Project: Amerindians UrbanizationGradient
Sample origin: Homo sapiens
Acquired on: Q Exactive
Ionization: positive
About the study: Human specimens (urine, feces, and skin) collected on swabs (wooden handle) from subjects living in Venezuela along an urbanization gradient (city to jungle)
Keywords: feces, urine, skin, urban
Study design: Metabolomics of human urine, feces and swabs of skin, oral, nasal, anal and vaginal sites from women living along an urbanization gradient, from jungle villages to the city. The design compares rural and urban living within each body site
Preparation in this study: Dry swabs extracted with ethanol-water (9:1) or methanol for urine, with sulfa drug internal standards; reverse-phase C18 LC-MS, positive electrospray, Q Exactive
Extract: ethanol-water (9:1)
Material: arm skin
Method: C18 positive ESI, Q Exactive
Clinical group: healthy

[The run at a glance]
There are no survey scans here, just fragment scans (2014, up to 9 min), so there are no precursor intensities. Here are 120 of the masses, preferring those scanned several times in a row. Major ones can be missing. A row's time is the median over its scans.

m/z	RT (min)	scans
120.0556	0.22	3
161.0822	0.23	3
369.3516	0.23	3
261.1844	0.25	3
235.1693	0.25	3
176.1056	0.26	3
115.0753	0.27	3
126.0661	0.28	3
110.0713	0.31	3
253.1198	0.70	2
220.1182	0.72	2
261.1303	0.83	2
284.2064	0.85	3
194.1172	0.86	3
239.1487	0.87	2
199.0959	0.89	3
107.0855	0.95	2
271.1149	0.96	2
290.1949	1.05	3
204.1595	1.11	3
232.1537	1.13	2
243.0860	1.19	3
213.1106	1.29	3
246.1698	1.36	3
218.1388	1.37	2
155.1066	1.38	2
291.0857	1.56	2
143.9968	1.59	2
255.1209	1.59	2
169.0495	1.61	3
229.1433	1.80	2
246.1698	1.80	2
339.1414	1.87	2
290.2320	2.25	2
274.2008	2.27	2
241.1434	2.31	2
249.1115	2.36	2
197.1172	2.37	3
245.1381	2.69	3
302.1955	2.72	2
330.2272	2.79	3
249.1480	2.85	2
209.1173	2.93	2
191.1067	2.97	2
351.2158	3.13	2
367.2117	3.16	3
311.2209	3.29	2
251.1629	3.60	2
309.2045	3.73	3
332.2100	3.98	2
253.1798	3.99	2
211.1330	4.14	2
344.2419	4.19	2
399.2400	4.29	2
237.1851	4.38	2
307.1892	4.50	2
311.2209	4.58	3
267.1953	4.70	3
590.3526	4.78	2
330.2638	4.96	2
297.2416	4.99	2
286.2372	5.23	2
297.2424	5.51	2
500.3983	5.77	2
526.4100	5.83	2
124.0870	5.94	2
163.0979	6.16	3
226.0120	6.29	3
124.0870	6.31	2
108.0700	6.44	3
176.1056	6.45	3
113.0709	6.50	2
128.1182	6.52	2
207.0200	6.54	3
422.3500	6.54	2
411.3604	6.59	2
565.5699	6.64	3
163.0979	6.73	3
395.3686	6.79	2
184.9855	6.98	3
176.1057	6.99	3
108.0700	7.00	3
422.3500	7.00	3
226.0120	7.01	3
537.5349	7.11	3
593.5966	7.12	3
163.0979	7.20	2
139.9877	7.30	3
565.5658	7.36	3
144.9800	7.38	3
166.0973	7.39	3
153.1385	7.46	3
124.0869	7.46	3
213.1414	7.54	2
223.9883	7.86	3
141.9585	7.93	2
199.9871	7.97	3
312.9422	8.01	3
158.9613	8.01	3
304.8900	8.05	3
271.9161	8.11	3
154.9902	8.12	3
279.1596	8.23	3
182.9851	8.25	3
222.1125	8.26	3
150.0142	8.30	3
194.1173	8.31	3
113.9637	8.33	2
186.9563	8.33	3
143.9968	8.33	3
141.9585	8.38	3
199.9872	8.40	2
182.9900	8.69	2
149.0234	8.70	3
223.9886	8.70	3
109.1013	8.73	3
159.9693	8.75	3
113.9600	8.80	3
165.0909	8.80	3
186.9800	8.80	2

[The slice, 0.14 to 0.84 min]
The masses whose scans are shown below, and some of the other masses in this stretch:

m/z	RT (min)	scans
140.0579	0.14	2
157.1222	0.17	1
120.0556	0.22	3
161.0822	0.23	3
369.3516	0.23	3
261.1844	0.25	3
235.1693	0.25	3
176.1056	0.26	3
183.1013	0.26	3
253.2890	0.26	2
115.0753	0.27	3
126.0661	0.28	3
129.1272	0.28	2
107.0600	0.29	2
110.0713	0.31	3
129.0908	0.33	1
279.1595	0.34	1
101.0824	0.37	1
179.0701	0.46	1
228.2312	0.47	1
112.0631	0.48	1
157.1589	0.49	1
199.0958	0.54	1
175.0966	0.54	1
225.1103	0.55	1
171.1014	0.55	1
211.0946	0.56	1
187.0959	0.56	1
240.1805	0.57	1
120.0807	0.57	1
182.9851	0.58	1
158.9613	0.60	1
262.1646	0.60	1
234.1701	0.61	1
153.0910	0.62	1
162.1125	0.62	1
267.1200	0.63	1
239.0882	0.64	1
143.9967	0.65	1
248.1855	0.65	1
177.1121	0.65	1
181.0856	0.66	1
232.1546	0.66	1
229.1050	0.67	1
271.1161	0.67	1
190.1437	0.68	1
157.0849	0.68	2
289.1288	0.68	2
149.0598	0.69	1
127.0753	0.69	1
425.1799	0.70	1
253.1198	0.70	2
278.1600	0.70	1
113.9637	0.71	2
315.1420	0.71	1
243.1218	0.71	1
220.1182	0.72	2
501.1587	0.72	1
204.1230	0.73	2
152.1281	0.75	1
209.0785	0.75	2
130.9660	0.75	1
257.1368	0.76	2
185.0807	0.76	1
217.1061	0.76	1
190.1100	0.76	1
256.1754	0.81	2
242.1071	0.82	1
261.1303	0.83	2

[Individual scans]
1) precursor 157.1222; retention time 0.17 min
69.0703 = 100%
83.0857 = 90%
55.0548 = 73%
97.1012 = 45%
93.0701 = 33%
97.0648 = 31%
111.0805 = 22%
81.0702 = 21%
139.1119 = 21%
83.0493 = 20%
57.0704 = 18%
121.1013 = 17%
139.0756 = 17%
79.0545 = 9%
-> Likely formula C9H16O2 ([M+H]+, ion C9H17O2+). Class: Lactones.
Peaks: 55.0548 C4H7+ (loss of C5H10O2); 57.0704 C4H9+ (loss of C5H8O2); 69.0703 C5H9+ (loss of C4H8O2); 79.0545 C6H7+; 81.0702 C6H9+ (loss of C3H8O2); 83.0493 C5H7O+ (loss of C4H10O); 83.0857 C6H11+ (loss of C3H6O2); 93.0701 C7H9+; 97.0648 C6H9O+ (loss of C3H8O); 97.1012 C7H13+ (loss of C2H4O2); 111.0805 C7H11O+ (loss of C2H6O); 139.1119 C9H15O+ (loss of H2O)
Ranked candidates for C9H16O2 [M+H]+: Hept-trans-2-en-1-yl acetate, CCCCC=CCOC(C)=O, p=7%; hex-2-en-1-yl propanoate, CCCC=CCOC(=O)CC, p=6%; Delta-nonalactone, CCCCC1CCCC(=O)O1, p=4%; Allyl hexanoate, C=CCOC(=O)CCCCC, p=3%; none of these, p=80%

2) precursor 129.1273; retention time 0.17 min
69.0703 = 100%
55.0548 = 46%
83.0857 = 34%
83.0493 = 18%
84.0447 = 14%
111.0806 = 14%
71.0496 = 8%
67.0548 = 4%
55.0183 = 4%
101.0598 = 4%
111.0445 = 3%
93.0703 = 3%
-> Likely formula C8H16O ([M+H]+, ion C8H17O+).
Peaks: 55.0548 C4H7+ (loss of C4H10O); 67.0548 C5H7+; 69.0703 C5H9+ (loss of C3H8O); 71.0496 C4H7O+ (loss of C4H10); 83.0857 C6H11+ (loss of C2H6O)
Ranked candidates for C8H16O [M+H]+: 1-Octen-3-ol, C=CC(O)CCCCC, p=11%; 3,4-dimethylhexanal, CCC(C)C(C)CC=O, p=3%; none of these, p=86%

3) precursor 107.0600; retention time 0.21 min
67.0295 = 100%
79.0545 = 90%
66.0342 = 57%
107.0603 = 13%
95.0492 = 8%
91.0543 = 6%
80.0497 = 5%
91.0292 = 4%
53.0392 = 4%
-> Composition C6H7N2+; not identified further.
Peaks: 66.0342 C4H4N+ (loss of C2H3N); 67.0295 C3H3N2+ (loss of C3H4); 80.0497 C5H6N+ (loss of HCN); 107.0603 C6H7N2+ precursor

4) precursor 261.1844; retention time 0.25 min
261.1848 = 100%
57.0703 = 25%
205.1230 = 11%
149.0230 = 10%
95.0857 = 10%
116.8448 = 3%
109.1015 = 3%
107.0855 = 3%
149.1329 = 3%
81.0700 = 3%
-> Composition C17H25O2+; not identified further.
Peaks: 57.0703 C4H9+; 81.0700 C6H9+ (loss of C11H16O2); 95.0857 C7H11+ (loss of C10H14O2); 107.0855 C8H11+ (loss of C9H14O2); 109.1015 C8H13+ (loss of C9H12O2); 149.1329 C11H17+ (loss of C6H8O2); 205.1230 C13H17O2+ (loss of C4H8); 261.1848 C17H25O2+ precursor
Ranked candidates for C17H24O2 [M+H]+: 1-(3,5-ditert-butyl-4-hydroxyphenyl)prop-2-en-1-one, C=CC(=O)c1cc(C(C)(C)C)c(O)c(C(C)(C)C)c1, p=8%; 6,8-ditert-butyl-3,4-dihydrochromen-2-one, CC(C)(C)c1cc2c(c(C(C)(C)C)c1)OC(=O)CC2, p=3%; CC(=O)c1cc(C(C)(C)C)c(C=O)c(C(C)(C)C)c1 (in silico), p=3%; none of these, p=86%

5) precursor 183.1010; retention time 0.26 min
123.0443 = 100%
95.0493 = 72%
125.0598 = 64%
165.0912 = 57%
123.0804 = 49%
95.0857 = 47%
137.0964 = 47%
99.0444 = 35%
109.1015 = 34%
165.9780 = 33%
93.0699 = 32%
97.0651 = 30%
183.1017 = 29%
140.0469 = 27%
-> Composition C10H15O3+; not identified further.
Peaks: 93.0699 C7H9+ (loss of C3H6O3); 95.0493 C6H7O+ (loss of C4H8O2); 95.0857 C7H11+ (loss of C3H4O3); 97.0651 C6H9O+ (loss of C4H6O2); 99.0444 C5H7O2+ (loss of C5H8O); 109.1015 C8H13+ (loss of C2H2O3); 123.0443 C7H7O2+ (loss of C3H8O); 125.0598 C7H9O2+ (loss of C3H6O); 137.0964 C9H13O+ (loss of CH2O2); 140.0469 C7H8O3+•; 165.0912 C10H13O2+ (loss of H2O); 183.1017 C10H15O3+ precursor

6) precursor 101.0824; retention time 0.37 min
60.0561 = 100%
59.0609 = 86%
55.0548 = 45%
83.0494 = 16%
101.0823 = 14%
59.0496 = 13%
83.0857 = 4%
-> Composition C3H9N4+; not identified further.
Peaks: 59.0609 C2H7N2+ (loss of CH2N2); 101.0823 C3H9N4+ precursor

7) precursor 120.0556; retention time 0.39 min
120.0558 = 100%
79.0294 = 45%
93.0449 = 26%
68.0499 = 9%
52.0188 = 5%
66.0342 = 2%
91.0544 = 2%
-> Composition C6H6N3+; not identified further.
Peaks: 52.0188 C3H2N+ (loss of C3H4N2); 66.0342 C4H4N+ (loss of C2H2N2); 79.0294 C4H3N2+ (loss of C2H3N); 93.0449 C5H5N2+ (loss of HCN); 120.0558 C6H6N3+ precursor

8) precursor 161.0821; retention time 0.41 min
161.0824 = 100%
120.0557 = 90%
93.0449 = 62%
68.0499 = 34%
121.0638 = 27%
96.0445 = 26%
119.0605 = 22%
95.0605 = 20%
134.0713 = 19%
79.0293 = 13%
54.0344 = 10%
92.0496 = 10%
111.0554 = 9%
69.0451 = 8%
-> Composition C8H9N4+; not identified further.
Peaks: 54.0344 C3H4N+ (loss of C5H5N3); 68.0499 C4H6N+ (loss of C4H3N3); 69.0451 C3H5N2+ (loss of C5H4N2); 79.0293 C4H3N2+ (loss of C4H6N2); 92.0496 C6H6N+ (loss of C2H3N3); 93.0449 C5H5N2+ (loss of C3H4N2); 95.0605 C5H7N2+ (loss of C3H2N2); 119.0605 C7H7N2+ (loss of CH2N2); 120.0557 C6H6N3+ (loss of C2H3N); 121.0638 C6H7N3+•; 134.0713 C7H8N3+ (loss of HCN); 161.0824 C8H9N4+ precursor

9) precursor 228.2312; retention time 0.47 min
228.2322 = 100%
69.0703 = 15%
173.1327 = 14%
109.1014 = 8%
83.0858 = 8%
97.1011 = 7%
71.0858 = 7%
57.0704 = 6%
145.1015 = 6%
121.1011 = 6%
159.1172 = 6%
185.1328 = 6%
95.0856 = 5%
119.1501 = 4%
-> Composition C14H30NO+; not identified further.
Peaks: 57.0704 C4H9+ (loss of C10H21NO); 69.0703 C5H9+ (loss of C9H21NO); 71.0858 C5H11+ (loss of C9H19NO); 83.0858 C6H11+ (loss of C8H19NO); 95.0856 C7H11+; 97.1011 C7H13+ (loss of C7H17NO); 109.1014 C8H13+; 228.2322 C14H30NO+ precursor

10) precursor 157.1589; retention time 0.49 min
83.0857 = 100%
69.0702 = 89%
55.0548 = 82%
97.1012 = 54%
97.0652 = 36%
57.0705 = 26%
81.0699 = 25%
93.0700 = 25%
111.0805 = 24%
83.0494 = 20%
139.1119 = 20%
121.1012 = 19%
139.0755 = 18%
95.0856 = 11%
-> Likely formula C10H20O ([M+H]+, ion C10H21O+).
Peaks: 55.0548 C4H7+ (loss of C6H14O); 57.0705 C4H9+ (loss of C6H12O); 69.0702 C5H9+ (loss of C5H12O); 81.0699 C6H9+; 83.0857 C6H11+ (loss of C4H10O); 95.0856 C7H11+; 97.1012 C7H13+ (loss of C3H8O)

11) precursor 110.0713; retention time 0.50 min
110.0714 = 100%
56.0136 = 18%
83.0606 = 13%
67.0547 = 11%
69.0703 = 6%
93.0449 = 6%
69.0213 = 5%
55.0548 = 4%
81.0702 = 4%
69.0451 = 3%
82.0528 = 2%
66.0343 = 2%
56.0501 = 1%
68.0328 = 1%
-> Likely formula C5H7N3 ([M+H]+, ion C5H8N3+).

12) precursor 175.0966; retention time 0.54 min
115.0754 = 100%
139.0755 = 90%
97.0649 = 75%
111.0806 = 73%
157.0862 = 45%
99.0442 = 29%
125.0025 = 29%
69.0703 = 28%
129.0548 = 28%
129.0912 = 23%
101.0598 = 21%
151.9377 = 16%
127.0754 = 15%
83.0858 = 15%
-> Likely formula C8H14O4 ([M+H]+, ion C8H15O4+).
Peaks: 69.0703 C5H9+ (loss of C3H6O4); 83.0858 C6H11+ (loss of C2H4O4); 97.0649 C6H9O+ (loss of C2H6O3); 99.0442 C5H7O2+ (loss of C3H8O2); 101.0598 C5H9O2+ (loss of C3H6O2); 111.0806 C7H11O+ (loss of CH2O2 + H2O); 115.0754 C6H11O2+ (loss of C2H4O2); 127.0754 C7H11O2+ (loss of CH4O2); 129.0548 C6H9O3+ (loss of C2H6O); 129.0912 C7H13O2+ (loss of CH2O2); 139.0755 C8H11O2+ (loss of 2 H2O); 157.0862 C8H13O3+ (loss of H2O)

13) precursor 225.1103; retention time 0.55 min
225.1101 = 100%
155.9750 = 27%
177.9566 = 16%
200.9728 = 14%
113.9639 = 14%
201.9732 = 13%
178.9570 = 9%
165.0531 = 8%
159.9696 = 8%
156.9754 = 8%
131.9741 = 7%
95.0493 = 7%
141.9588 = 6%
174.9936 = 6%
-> No confident formula. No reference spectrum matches.

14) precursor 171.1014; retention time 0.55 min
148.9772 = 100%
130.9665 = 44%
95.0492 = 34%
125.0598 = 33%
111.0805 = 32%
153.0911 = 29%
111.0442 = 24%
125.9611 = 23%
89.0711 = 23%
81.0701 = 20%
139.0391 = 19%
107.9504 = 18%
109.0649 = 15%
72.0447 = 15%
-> Likely formula C9H14O3 ([M+H]+, ion C9H15O3+).

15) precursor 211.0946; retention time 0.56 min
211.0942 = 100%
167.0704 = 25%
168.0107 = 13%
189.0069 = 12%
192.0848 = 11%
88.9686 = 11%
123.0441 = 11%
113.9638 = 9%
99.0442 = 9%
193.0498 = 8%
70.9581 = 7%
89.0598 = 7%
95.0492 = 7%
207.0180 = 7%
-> Tentative composition C9H16NaO4+. Another ion of the same compound would help confirm this.

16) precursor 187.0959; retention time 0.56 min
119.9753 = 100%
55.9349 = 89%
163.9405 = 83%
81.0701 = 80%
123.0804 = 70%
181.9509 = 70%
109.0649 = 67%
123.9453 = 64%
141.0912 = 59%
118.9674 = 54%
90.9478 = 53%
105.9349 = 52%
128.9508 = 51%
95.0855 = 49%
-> Likely formula C9H14O4 ([M+H]+, ion C9H15O4+). Some main peaks are unassigned, so the spectrum may be mixed.

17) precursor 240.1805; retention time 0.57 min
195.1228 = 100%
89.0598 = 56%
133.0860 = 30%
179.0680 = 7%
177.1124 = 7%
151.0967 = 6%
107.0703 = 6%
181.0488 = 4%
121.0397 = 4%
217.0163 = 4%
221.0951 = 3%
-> Likely 3,6,9,12-Tetraoxatetradecan-1-ol, CCOCCOCCOCCOCCO (C10H22O5, [M+NH4]+). Class: Organooxygen compounds.
Peaks: 89.0598 C4H9O2+; 107.0703 C4H11O3+ (loss of C6H15NO2); 151.0967 C6H15O4+ (loss of C4H11NO); 177.1124 C8H17O4+; 195.1228 C8H19O5+ (loss of C2H7N)
Ranked candidates for C10H22O5 [M+NH4]+: 3,6,9,12-Tetraoxatetradecan-1-ol, CCOCCOCCOCCOCCO, p=72%; none of these, p=28%

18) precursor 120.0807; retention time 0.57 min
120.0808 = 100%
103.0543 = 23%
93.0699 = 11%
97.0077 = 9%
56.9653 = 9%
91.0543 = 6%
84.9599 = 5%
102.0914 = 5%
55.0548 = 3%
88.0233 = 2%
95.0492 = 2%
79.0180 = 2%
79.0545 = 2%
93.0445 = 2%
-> Composition C8H10N+; not identified further.
Peaks: 55.0548 C4H7+ (loss of C4H3N); 79.0545 C6H7+ (loss of C2H3N); 91.0543 C7H7+ (loss of CH3N); 93.0699 C7H9+ (loss of HCN); 103.0543 C8H7+ (loss of NH3); 120.0808 C8H10N+ precursor

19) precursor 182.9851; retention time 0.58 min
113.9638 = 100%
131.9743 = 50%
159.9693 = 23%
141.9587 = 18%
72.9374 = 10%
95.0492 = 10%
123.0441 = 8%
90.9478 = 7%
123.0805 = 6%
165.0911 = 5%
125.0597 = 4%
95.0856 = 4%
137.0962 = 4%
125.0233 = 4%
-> Likely iron adduct ion: FeC5H7N2O2+. This scan alone may not settle the call.

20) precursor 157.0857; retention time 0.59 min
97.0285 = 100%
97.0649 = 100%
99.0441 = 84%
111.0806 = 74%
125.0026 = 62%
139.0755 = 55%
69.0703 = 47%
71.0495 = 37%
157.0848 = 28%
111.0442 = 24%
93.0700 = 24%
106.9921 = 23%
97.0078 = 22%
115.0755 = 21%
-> Composition C8H13O3+; not identified further.
Peaks: 69.0703 C5H9+ (loss of C3H4O3); 71.0495 C4H7O+ (loss of C4H6O2); 93.0700 C7H9+ (loss of CH2O2 + H2O); 97.0285 C5H5O2+ (loss of C3H8O); 97.0649 C6H9O+ (loss of C2H4O2); 99.0441 C5H7O2+ (loss of C3H6O); 111.0442 C6H7O2+ (loss of C2H6O); 111.0806 C7H11O+ (loss of CH2O2); 115.0755 C6H11O2+ (loss of C2H2O); 139.0755 C8H11O2+ (loss of H2O); 157.0848 C8H13O3+ precursor

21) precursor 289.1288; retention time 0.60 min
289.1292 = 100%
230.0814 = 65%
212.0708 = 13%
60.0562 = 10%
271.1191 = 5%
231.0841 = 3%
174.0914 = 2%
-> Tentative composition C14H17N4O3+.
Peaks: 212.0708 C13H10NO2+ (loss of CH7N3O); 230.0814 C13H12NO3+ (loss of CH5N3); 271.1191 C14H15N4O2+ (loss of H2O); 289.1292 C14H17N4O3+ precursor

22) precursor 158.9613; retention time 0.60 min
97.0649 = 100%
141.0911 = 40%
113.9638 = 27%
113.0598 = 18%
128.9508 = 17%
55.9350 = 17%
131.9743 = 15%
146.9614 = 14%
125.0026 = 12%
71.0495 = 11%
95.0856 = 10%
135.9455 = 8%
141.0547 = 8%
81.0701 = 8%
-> Likely salt cluster ion. This scan alone may not settle the call.

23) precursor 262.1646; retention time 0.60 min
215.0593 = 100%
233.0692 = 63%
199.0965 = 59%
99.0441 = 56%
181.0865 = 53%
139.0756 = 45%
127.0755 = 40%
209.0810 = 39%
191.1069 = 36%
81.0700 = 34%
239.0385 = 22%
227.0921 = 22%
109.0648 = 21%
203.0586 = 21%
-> Likely formula C12H20O5 ([M+NH4]+, ion C12H24NO5+).
Peaks: 81.0700 C6H9+ (loss of C6H15NO5); 99.0441 C5H7O2+ (loss of C7H17NO3); 109.0648 C7H9O+; 127.0755 C7H11O2+ (loss of C5H13NO3); 139.0756 C8H11O2+; 181.0865 C10H13O3+; 191.1069 C12H15O2+; 199.0965 C10H15O4+

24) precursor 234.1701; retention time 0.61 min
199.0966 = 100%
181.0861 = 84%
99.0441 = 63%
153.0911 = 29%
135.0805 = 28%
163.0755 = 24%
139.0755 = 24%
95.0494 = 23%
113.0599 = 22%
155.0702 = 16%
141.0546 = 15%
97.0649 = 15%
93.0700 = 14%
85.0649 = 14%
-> Tentative composition C11H24NO4+. This scan alone may not settle the call. Some main peaks are unassigned, so the spectrum may be mixed.

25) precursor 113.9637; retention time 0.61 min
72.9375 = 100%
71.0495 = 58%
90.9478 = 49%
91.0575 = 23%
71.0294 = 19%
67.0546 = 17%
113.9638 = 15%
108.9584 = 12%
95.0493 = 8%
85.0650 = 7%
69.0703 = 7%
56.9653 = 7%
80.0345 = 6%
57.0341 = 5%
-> No confident formula. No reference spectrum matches.

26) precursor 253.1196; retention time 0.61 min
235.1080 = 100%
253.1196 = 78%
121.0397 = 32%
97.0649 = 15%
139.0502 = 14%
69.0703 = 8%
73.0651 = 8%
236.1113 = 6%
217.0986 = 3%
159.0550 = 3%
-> Tentative composition C12H17N2O4+. This scan alone may not settle the call.
Peaks: 69.0703 C5H9+ (loss of C7H8N2O4); 73.0651 C4H9O+ (loss of C8H8N2O3); 97.0649 C6H9O+ (loss of C6H8N2O3); 121.0397 C6H5N2O+ (loss of C6H12O3); 139.0502 C6H7N2O2+ (loss of C6H10O2); 235.1080 C12H15N2O3+ (loss of H2O); 253.1196 C12H17N2O4+ precursor
Ranked candidates for C12H16N2O4 [M+H]+: Ser-phe, NC(CO)C(=O)NC(Cc1ccccc1)C(=O)O, p=26%; none of these, p=74%

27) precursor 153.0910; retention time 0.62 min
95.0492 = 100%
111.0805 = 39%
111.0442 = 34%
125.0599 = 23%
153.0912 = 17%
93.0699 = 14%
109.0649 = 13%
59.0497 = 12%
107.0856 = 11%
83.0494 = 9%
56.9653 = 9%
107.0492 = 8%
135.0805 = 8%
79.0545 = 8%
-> Composition C9H13O2+; not identified further.
Peaks: 59.0497 C3H7O+ (loss of C6H6O); 79.0545 C6H7+ (loss of C3H6O2); 83.0494 C5H7O+ (loss of C4H6O); 93.0699 C7H9+ (loss of C2H4O2); 95.0492 C6H7O+ (loss of C3H6O); 107.0492 C7H7O+ (loss of C2H6O); 107.0856 C8H11+ (loss of CH2O2); 109.0649 C7H9O+ (loss of C2H4O); 111.0442 C6H7O2+ (loss of C3H6); 111.0805 C7H11O+ (loss of C2H2O); 125.0599 C7H9O2+ (loss of C2H4); 153.0912 C9H13O2+ precursor

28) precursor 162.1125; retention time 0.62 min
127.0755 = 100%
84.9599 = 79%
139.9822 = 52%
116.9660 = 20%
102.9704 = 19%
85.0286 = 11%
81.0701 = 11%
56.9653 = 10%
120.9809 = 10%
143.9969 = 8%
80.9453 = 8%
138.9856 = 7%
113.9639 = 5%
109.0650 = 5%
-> Likely formula C7H12O3 ([M+NH4]+, ion C7H16NO3+). Some main peaks are unassigned, so the spectrum may be mixed.

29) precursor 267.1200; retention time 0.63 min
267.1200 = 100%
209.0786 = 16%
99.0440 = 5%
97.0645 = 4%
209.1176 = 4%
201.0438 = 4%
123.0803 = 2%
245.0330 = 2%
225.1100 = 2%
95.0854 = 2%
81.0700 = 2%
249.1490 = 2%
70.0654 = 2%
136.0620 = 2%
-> Elutes with scan 23, and together they fit one molecule, C12H20O5, as [M+NH4]+ there and [M+Na]+ here. Going by this scan only: Neutral losses: C2H2O to 225.1100. By mass alone: 95.0854 C7H11+, 81.0700 C6H9+, 70.0654 C4H8N+. No confident formula. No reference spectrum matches.

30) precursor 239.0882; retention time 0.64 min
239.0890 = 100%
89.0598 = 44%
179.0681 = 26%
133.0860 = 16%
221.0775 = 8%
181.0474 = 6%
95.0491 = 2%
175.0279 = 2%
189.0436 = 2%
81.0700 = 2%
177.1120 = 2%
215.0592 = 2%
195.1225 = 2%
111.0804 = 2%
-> Likely formula C10H16O5 ([M+Na]+, ion C10H16NaO5+).
Peaks: 81.0700 C6H9+ (loss of C4H7NaO5); 89.0598 C4H9O2+ (loss of C6H7NaO3); 95.0491 C6H7O+ (loss of C4H9NaO4); 179.0681 C8H12NaO3+ (loss of C2H4O2); 181.0474 C7H10NaO4+ (loss of C3H6O); 221.0775 C10H14NaO4+ (loss of H2O); 239.0890 C10H16NaO5+ precursor

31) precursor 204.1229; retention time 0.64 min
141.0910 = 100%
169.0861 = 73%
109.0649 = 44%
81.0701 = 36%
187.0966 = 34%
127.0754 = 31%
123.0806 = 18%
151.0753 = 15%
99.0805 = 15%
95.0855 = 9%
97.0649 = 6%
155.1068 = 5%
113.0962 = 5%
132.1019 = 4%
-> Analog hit: gamma-Octanolactone | CCCCC1CCC(=O)O1 | [M+NH4]+ | delta +43.9898 | +CO2. Ion C9H18NO4+, neutral C9H14O4. Treat the relationship as a lead only.
Peaks: 81.0701 C6H9+ (loss of C3H9NO4); 127.0754 C7H11O2+ (loss of C2H7NO2); 141.0910 C8H13O2+ (loss of CH5NO2); 151.0753 C9H11O2+ (loss of 2 H2O + NH3); 169.0861 C9H13O3+ (loss of H2O + NH3); 187.0966 C9H15O4+ (loss of NH3)

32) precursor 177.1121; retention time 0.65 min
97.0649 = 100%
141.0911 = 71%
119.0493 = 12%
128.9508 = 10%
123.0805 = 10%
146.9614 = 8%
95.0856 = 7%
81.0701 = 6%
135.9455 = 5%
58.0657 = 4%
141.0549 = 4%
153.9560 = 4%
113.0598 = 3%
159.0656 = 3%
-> Likely formula C8H16O4 ([M+H]+, ion C8H17O4+).
Peaks: 81.0701 C6H9+; 95.0856 C7H11+; 97.0649 C6H9O+; 141.0911 C8H13O2+ (loss of 2 H2O)
Ranked candidates for C8H16O4 [M+H]+: CC(O)C1(O)CCC(O)OC1C (in silico), p=18%; 2,3-Dihydropyrenophorolic acid, CC(O)CCC(O)CCC(=O)O, p=4%; none of these, p=78%

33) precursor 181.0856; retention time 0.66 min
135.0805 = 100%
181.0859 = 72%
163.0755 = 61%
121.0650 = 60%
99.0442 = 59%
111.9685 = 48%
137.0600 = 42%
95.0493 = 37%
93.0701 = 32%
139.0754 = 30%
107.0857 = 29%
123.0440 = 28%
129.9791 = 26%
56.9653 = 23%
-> Composition C10H13O3+; not identified further.
Peaks: 93.0701 C7H9+ (loss of C3H4O3); 95.0493 C6H7O+ (loss of C4H6O2); 99.0442 C5H7O2+ (loss of C5H6O); 107.0857 C8H11+ (loss of C2H2O3); 121.0650 C8H9O+ (loss of C2H4O2); 123.0440 C7H7O2+ (loss of C3H6O); 137.0600 C8H9O2+ (loss of C2H4O); 139.0754 C8H11O2+ (loss of C2H2O); 163.0755 C10H11O2+ (loss of H2O); 181.0859 C10H13O3+ precursor

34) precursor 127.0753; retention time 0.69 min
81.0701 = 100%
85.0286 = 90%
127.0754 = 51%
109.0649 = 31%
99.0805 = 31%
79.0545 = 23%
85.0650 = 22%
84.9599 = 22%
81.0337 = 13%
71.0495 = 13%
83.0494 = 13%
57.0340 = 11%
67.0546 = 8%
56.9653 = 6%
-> Appears at about the same time as scan 28, and together they fit one molecule, C7H12O3, as [M+NH4]+ there and [M+H-H2O]+ here. The ion is then C7H11O2+.
Peaks: 57.0340 C3H5O+ (loss of C4H6O); 67.0546 C5H7+ (loss of C2H4O2); 71.0495 C4H7O+ (loss of C3H4O); 79.0545 C6H7+ (loss of CH4O2); 81.0337 C5H5O+ (loss of C2H6O); 81.0701 C6H9+ (loss of CH2O2); 83.0494 C5H7O+ (loss of C2H4O); 85.0286 C4H5O2+ (loss of C3H6); 85.0650 C5H9O+ (loss of C2H2O); 99.0805 C6H11O+ (loss of CO); 109.0649 C7H9O+ (loss of H2O); 127.0754 C7H11O2+ precursor

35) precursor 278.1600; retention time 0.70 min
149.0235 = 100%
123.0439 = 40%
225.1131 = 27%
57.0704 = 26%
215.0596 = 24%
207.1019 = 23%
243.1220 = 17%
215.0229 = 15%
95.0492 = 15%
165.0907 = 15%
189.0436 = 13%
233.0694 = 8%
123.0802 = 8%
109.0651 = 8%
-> Likely formula C12H20O6 ([M+NH4]+, ion C12H24NO6+).
Peaks: 57.0704 C4H9+; 95.0492 C6H7O+; 109.0651 C7H9O+; 123.0439 C7H7O2+; 149.0235 C8H5O3+; 165.0907 C10H13O2+; 207.1019 C12H15O3+; 225.1131 C12H17O4+ (loss of 2 H2O + NH3); 243.1220 C12H19O5+ (loss of H2O + NH3)

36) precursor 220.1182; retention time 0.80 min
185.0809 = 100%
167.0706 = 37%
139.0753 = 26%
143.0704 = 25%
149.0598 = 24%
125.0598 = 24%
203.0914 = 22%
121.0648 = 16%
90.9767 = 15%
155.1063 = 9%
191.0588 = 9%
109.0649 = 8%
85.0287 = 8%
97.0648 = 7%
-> Composition C9H18NO5+; not identified further.
Peaks: 85.0287 C4H5O2+ (loss of C5H13NO3); 97.0648 C6H9O+ (loss of C3H9NO4); 109.0649 C7H9O+; 121.0648 C8H9O+; 125.0598 C7H9O2+; 139.0753 C8H11O2+; 143.0704 C7H11O3+ (loss of C2H7NO2); 149.0598 C9H9O2+; 167.0706 C9H11O3+ (loss of 2 H2O + NH3); 185.0809 C9H13O4+ (loss of H2O + NH3); 203.0914 C9H15O5+ (loss of NH3)

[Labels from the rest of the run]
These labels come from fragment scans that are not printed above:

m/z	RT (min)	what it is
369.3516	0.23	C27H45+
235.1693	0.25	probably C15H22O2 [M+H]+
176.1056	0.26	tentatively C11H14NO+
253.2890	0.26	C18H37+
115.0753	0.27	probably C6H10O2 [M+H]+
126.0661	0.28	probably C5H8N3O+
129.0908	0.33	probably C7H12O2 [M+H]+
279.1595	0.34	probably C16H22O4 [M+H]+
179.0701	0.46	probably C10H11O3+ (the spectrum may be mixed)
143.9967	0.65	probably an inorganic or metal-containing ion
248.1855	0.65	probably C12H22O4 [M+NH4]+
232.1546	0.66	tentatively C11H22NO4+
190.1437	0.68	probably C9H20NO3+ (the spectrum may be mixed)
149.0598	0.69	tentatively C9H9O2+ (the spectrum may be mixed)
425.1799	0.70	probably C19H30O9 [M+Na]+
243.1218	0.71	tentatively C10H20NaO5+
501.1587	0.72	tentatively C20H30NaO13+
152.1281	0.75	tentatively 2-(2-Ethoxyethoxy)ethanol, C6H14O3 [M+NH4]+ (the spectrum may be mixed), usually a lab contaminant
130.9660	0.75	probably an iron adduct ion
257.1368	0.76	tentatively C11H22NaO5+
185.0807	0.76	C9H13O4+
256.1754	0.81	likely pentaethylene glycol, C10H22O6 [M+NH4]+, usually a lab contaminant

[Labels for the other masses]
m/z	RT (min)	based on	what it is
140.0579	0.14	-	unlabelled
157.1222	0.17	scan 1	probably C9H16O2 [M+H]+
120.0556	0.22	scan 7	C6H6N3+
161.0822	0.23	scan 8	C8H9N4+
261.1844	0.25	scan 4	C17H25O2+
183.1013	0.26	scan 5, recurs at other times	C10H15O3+ (perhaps background, or a peak's tail)
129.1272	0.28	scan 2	probably C8H16O [M+H]+
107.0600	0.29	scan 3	C6H7N2+
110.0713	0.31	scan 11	probably C5H7N3 [M+H]+
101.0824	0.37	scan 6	C3H9N4+
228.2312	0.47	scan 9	C14H30NO+
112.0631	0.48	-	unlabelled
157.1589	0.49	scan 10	probably C10H20O [M+H]+
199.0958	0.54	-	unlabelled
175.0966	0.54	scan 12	probably C8H14O4 [M+H]+
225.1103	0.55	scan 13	unlabelled
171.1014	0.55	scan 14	probably C9H14O3 [M+H]+
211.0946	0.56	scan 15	tentatively C9H16NaO4+
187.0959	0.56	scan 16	probably C9H14O4 [M+H]+ (the spectrum may be mixed)
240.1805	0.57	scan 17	likely 3,6,9,12-Tetraoxatetradecan-1-ol, C10H22O5 [M+NH4]+, usually a lab contaminant
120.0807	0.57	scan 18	C8H10N+
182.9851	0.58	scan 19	probably an iron adduct ion
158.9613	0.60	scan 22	probably a salt cluster ion
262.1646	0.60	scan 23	probably C12H20O5 [M+NH4]+
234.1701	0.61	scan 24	tentatively C11H24NO4+ (the spectrum may be mixed)
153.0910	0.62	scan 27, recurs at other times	C9H13O2+ (perhaps background, or a peak's tail)
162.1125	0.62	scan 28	probably C7H12O3 [M+NH4]+ (the spectrum may be mixed)
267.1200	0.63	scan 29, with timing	probably [M+Na]+ of the molecule that gives 262.1646 (C12H20O5)
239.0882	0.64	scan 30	probably C10H16O5 [M+Na]+
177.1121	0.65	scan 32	probably C8H16O4 [M+H]+
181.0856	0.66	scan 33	C10H13O3+
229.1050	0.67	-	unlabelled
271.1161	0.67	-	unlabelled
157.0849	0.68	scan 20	C8H13O3+
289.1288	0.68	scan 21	tentatively C14H17N4O3+
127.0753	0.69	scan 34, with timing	probably [M+H-H2O]+ of the molecule that gives 162.1125 (C7H12O3)
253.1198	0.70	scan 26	tentatively C12H17N2O4+
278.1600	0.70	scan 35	probably C12H20O6 [M+NH4]+
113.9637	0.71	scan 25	unlabelled
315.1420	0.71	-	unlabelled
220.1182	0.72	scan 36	C9H18NO5+
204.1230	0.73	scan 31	probably C9H14O4 [M+NH4]+
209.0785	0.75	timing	probably [M+Na]+ of the molecule that gives 204.1230 (C9H14O4)
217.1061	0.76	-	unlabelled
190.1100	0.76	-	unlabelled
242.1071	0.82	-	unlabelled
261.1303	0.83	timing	probably [M+Na]+ of the molecule that gives 256.1754 (likely pentaethylene glycol), usually a lab contaminant

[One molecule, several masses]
- At 0.60 min, 2 masses probably come from one molecule, C12H20O5: 262.1646 [M+NH4]+ and 267.1200 [M+Na]+.
- At 0.62 min, 2 masses probably come from one molecule, C7H12O3: 162.1125 [M+NH4]+ and 127.0753 [M+H-H2O]+.
- At 0.73 min, 2 masses probably come from one molecule, C9H14O4: 204.1230 [M+NH4]+ and 209.0785 [M+Na]+.
- At 0.81 min, 2 masses probably come from one molecule, likely pentaethylene glycol (C10H22O6), usually a lab contaminant: 256.1754 [M+NH4]+ and 261.1303 [M+Na]+.